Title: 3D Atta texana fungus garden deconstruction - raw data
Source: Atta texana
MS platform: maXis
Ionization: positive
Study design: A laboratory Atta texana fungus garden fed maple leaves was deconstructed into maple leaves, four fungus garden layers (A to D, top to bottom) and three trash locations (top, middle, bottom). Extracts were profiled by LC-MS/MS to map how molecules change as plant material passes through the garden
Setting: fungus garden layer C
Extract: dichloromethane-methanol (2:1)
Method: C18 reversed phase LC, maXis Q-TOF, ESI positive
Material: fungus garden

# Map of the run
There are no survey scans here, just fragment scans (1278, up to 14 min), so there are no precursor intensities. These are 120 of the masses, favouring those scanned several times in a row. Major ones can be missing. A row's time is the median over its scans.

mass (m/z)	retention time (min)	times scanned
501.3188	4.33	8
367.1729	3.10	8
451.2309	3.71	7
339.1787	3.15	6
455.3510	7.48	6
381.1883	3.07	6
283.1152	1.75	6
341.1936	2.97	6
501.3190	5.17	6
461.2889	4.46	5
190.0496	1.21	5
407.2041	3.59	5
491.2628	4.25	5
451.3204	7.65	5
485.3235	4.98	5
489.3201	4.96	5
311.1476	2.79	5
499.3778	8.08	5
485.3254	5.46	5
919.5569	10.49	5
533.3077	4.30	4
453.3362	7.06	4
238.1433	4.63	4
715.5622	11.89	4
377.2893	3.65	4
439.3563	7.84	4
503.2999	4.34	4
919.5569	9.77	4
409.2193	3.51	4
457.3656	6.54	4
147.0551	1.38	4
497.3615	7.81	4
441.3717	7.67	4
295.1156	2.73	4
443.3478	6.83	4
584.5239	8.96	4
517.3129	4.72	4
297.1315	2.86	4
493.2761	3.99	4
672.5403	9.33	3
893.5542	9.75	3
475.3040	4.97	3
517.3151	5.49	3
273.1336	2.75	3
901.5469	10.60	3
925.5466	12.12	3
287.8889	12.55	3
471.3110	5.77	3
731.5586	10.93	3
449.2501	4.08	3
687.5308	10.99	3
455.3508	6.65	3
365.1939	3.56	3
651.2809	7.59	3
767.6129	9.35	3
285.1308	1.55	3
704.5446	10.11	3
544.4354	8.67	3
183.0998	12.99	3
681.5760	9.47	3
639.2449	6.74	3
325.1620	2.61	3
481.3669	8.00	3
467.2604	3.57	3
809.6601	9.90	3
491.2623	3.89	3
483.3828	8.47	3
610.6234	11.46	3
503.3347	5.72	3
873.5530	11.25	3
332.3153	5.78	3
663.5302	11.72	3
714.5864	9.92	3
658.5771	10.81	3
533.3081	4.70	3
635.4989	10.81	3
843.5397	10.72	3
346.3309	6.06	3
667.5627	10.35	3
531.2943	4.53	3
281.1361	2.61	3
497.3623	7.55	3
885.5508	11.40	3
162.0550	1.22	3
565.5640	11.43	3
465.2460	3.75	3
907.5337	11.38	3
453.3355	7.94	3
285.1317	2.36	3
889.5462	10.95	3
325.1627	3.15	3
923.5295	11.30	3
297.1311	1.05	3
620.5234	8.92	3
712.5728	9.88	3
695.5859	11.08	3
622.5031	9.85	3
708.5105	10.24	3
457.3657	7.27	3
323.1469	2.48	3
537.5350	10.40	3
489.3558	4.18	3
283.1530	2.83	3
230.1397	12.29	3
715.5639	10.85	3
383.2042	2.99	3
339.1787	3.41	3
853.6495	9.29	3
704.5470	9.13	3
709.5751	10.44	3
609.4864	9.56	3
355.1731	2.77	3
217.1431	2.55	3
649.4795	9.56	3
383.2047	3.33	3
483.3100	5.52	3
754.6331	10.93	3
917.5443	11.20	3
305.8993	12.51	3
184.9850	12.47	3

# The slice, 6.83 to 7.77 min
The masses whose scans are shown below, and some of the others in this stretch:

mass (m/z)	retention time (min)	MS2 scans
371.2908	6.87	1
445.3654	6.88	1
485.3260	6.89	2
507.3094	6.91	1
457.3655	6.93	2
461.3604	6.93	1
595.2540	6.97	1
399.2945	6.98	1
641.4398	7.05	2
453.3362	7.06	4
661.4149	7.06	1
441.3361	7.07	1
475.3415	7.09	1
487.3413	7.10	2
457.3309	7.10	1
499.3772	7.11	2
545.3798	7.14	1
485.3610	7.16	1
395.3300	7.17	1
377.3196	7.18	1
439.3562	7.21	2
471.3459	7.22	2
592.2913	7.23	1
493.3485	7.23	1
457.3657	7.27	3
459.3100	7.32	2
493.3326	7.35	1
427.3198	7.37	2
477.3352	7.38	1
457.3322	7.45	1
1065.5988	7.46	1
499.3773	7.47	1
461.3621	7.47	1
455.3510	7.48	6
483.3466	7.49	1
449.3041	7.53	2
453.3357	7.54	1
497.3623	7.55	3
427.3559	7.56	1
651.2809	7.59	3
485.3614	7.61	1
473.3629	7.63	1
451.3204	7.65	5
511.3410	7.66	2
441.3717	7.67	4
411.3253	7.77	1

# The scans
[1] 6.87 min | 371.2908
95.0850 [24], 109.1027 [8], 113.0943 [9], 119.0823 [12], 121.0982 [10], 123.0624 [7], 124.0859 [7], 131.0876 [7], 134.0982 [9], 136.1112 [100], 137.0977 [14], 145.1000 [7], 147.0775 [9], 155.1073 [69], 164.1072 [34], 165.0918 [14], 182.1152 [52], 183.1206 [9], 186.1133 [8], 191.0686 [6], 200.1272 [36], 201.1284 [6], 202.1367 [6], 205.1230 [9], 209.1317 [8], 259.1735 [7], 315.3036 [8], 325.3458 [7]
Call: The ion is C20H39N2O4+. This scan alone may not settle the call. Confidence 0.92.

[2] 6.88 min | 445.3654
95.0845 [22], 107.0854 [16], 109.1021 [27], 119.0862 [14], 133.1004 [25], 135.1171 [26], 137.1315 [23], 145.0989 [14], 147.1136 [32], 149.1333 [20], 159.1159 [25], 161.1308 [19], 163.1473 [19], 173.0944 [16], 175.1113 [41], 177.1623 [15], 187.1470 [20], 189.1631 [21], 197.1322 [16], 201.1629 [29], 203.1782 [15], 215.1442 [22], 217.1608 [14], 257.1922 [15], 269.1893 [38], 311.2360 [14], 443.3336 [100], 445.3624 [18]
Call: Tentative composition C29H49O3+. This scan alone may not settle the call. Confidence 0.82.

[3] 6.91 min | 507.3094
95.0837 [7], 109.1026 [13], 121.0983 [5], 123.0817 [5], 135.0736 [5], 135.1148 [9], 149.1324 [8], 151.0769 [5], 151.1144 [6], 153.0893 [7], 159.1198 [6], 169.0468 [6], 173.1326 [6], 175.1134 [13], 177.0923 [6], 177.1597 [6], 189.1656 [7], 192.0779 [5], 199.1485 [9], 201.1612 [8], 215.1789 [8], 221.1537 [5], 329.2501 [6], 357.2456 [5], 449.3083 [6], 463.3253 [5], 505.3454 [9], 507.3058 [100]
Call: Tentative composition C30H44NaO5+. This scan alone may not settle the call.

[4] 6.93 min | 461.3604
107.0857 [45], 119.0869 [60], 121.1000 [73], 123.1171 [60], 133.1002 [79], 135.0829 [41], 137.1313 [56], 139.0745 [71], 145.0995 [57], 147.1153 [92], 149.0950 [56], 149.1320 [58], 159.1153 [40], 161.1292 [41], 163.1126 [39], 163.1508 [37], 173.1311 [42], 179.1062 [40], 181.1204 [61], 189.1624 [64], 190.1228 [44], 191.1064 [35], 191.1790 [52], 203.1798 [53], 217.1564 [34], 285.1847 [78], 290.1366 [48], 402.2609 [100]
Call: Tentative composition C29H49O4+. This scan alone may not settle the call.

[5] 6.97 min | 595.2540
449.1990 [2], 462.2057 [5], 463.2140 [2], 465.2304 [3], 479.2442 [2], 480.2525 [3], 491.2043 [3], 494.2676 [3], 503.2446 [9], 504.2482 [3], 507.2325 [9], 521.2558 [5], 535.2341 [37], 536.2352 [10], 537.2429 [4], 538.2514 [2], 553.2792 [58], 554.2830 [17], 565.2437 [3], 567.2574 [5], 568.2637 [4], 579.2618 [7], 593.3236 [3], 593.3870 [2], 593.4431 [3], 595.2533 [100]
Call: Neutral losses: C2H4O2 to 535.2341. Fragment formulas: 567.2574 C33H35N4O5+, 565.2437 C33H33N4O5+, 535.2341 C32H31N4O4+, 521.2558 C32H33N4O3+, 480.2525 C32H34NO3+, 462.2057 C31H28NO3+. C34H35N4O6+; most likely C34H34N4O6 as [M+H]+. No structure assigned.

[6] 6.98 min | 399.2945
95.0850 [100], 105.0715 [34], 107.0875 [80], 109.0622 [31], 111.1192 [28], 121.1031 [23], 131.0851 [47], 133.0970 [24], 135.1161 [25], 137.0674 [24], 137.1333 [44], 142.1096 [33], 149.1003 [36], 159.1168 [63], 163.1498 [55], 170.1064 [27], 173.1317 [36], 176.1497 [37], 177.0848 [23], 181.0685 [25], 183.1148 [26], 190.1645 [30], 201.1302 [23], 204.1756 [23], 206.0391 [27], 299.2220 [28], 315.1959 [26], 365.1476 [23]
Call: By mass alone: 173.1317 C13H17+, 159.1168 C12H15+, 131.0851 C10H11+, 95.0850 C7H11+.

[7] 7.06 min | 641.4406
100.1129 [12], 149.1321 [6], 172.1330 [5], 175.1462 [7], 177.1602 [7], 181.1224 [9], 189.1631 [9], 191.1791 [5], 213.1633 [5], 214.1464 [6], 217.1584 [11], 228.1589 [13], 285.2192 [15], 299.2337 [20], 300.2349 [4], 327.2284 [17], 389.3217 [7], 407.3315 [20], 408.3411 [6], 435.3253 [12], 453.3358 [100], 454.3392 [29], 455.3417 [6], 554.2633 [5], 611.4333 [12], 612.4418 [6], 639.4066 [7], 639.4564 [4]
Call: C39H61O7+; most likely C39H60O7 as [M+H]+. No structure assigned. Confidence 0.92.

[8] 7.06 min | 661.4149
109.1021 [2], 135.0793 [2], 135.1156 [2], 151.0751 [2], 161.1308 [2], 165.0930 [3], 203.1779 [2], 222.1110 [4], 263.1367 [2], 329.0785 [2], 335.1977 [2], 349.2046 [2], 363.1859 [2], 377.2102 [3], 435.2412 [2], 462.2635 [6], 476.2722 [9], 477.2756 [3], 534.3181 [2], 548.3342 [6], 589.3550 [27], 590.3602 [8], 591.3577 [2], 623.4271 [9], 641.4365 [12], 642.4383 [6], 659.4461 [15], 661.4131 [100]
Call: Unknown.

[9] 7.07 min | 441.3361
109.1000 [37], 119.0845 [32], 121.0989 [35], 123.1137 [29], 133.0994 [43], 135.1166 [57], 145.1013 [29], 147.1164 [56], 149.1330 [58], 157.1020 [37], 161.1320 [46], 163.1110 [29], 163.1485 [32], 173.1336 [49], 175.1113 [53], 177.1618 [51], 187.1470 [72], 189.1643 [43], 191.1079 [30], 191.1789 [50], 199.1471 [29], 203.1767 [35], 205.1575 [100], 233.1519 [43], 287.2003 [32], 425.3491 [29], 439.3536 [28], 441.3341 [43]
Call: Tentative composition C29H45O3+. The call may need more than this one scan. Confidence 0.52.

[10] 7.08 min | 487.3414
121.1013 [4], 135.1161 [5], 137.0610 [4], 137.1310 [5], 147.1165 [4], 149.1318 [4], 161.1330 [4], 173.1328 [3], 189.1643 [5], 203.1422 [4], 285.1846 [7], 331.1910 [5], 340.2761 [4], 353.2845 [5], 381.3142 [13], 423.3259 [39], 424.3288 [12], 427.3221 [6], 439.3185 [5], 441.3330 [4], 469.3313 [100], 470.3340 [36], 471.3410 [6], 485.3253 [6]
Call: Fragment formulas: 469.3313 C30H45O4+, 423.3259 C29H43O2+, 381.3142 C27H41O+. C30H47O5+; most likely C30H46O5 as [M+H]+. No structure assigned. Confidence 0.96.

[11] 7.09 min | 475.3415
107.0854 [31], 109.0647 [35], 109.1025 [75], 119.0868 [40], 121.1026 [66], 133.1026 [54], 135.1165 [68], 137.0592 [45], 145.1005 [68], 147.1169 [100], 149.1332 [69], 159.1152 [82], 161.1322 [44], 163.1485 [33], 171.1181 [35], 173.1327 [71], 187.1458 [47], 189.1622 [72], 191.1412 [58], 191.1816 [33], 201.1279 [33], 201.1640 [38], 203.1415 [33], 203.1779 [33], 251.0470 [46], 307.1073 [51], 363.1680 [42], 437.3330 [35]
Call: Assigned ions: 173.1327 C13H17+, 149.1332 C11H17+, 137.0592 C8H9O2+. The ion is C29H47O5+.

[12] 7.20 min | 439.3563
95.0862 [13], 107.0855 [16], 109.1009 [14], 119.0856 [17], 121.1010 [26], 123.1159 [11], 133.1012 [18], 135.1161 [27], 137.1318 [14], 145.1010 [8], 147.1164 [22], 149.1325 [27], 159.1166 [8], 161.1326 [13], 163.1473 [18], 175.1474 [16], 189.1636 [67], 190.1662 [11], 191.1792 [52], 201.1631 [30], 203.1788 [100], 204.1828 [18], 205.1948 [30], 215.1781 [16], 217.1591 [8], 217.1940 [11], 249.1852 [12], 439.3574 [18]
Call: Fragments: 203.1788 C15H23+, 191.1792 C14H23+, 189.1636 C14H21+. The ion is C30H47O2+. Confidence 1.00.

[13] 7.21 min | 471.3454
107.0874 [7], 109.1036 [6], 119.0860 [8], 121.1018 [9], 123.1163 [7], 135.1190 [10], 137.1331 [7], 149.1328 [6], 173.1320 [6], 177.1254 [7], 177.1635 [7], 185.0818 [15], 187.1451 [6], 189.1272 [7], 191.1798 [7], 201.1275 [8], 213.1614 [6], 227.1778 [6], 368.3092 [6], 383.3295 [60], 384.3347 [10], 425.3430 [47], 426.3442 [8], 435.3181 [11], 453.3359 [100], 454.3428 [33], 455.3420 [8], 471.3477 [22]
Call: Fragment formulas: 453.3359 C30H45O3+, 425.3430 C29H45O2+, 383.3295 C27H43O+, 119.0860 C9H11+. The ion is C30H47O4+. Confidence 0.99.

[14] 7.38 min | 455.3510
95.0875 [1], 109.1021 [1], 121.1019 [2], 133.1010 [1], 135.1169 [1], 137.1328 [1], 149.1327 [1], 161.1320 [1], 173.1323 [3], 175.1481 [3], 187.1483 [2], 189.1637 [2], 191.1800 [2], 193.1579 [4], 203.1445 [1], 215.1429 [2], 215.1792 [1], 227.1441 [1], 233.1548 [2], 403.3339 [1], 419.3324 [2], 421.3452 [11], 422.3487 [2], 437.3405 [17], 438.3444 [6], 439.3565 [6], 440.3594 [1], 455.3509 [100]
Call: Peaks explained: 437.3405 C30H45O2+, 193.1579 C13H21O+, 175.1481 C13H19+. The ion is C30H47O3+. Confidence 0.99.

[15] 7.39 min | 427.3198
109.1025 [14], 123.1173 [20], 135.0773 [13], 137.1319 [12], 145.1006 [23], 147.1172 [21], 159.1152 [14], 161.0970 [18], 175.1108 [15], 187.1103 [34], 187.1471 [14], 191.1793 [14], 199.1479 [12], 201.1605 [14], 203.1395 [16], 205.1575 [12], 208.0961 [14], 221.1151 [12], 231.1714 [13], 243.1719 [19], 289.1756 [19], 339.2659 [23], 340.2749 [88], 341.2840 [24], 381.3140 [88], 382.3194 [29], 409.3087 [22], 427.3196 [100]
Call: Peaks explained: 409.3087 C28H41O2+, 381.3140 C27H41O+, 341.2840 C24H37O+. The ion is C28H43O3+. Confidence 0.92.

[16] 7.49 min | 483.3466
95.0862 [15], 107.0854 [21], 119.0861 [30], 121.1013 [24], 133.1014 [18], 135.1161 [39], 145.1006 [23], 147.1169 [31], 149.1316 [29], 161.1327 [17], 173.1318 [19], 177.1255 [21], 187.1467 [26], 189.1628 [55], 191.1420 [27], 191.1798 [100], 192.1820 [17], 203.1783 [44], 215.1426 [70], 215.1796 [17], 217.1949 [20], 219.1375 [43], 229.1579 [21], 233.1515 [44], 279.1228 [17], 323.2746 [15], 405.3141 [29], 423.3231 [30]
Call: Fragment formulas: 215.1426 C15H19O+, 191.1798 C14H23+, 189.1628 C14H21+. The ion is C31H47O4+. Confidence 0.99.

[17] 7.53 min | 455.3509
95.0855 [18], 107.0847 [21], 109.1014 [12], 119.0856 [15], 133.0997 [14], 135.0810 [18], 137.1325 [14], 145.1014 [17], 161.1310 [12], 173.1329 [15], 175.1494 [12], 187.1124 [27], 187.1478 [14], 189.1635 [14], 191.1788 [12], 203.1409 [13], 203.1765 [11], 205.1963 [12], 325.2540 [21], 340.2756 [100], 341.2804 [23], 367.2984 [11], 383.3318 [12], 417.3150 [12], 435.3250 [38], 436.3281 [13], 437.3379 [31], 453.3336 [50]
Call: Fragments: 325.2540 C23H33O+, 187.1124 C13H15O+, 107.0847 C8H11+, 95.0855 C7H11+. The ion is C30H47O3+. Confidence 0.99.

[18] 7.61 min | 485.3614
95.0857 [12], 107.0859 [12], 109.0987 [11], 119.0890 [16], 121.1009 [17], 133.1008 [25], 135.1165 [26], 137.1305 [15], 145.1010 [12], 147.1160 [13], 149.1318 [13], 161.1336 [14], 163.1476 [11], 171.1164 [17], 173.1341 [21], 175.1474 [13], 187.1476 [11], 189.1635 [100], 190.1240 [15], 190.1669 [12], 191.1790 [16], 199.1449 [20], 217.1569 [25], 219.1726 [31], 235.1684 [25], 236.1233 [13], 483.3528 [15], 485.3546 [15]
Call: Assigned product ions: 235.1684 C15H23O2+, 189.1635 C14H21+, 171.1164 C13H15+. The ion is C31H49O4+. Confidence 1.00.

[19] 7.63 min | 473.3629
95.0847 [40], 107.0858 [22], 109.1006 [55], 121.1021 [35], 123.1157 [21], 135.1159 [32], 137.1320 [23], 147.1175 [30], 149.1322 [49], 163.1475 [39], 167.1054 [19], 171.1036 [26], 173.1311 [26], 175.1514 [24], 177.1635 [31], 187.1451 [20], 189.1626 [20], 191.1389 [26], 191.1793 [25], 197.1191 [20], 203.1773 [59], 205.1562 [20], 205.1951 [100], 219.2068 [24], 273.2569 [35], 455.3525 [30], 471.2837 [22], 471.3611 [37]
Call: Fragments: 205.1951 C15H25+, 109.1006 C8H13+. The ion is C30H49O4+. Confidence 0.99.

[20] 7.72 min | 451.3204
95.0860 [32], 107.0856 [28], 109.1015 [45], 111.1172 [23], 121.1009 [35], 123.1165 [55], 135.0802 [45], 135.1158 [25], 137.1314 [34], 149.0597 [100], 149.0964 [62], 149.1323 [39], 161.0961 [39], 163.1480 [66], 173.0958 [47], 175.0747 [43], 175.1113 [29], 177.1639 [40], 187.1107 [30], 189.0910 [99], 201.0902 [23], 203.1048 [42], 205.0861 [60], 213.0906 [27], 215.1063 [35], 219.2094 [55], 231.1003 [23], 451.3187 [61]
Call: Assigned ions: 189.0910 C12H13O2+, 163.1480 C12H19+, 149.0597 C9H9O2+. Tentative composition C30H43O3+. Confidence 0.74.

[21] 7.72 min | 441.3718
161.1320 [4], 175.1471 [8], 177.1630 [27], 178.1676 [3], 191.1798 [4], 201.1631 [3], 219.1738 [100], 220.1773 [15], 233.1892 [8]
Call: Peaks explained: 219.1738 C15H23O+, 177.1630 C13H21+. The ion is C30H49O2+. Confidence 0.99.

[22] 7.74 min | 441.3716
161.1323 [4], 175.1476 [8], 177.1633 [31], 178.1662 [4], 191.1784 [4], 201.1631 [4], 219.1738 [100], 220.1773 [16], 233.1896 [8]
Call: Fragments: 219.1738 C15H23O+, 177.1633 C13H21+, 175.1476 C13H19+. The ion is C30H49O2+. Confidence 0.99.

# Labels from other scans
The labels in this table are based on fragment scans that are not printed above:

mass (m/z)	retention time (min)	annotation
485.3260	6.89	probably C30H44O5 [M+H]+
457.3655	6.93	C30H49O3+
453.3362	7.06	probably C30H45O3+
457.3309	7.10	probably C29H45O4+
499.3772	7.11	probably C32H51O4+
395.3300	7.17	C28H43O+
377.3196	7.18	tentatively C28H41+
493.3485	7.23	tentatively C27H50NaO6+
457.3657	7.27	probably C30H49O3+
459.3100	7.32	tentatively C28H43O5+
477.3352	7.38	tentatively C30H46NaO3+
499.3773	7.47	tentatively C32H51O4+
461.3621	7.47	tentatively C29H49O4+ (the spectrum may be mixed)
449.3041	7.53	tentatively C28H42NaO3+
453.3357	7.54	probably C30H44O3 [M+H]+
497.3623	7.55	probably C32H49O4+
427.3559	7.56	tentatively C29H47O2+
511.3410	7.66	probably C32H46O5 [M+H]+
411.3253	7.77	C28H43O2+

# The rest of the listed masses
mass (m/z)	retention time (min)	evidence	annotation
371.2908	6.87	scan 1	probably C20H39N2O4+
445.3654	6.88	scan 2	tentatively C29H49O3+
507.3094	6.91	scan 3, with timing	probably [M+Na]+ of the molecule that gives 485.3260 (C30H44O5)
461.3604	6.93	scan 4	tentatively C29H49O4+
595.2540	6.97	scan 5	probably C34H34N4O6 [M+H]+
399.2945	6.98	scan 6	unknown
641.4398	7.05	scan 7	probably C39H60O7 [M+H]+
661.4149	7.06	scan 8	unknown
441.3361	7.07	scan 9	tentatively C29H45O3+
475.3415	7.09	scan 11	probably C29H47O5+
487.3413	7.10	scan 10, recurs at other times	probably C30H46O5 [M+H]+ (perhaps background, or a peak's tail)
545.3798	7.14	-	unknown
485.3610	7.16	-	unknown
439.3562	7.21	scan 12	C30H47O2+
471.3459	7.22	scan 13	C30H47O4+
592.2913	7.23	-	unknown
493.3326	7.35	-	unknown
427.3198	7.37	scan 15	C28H43O3+
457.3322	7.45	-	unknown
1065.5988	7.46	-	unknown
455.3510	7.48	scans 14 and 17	C30H47O3+
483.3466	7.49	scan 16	C31H47O4+
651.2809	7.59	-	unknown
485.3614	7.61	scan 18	C31H49O4+
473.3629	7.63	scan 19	C30H49O4+
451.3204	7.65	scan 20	tentatively C30H43O3+
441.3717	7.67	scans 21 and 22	C30H49O2+

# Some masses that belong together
- At 6.89 min, 2 masses probably come from one molecule, C30H44O5: 485.3260 [M+H]+ and 507.3094 [M+Na]+.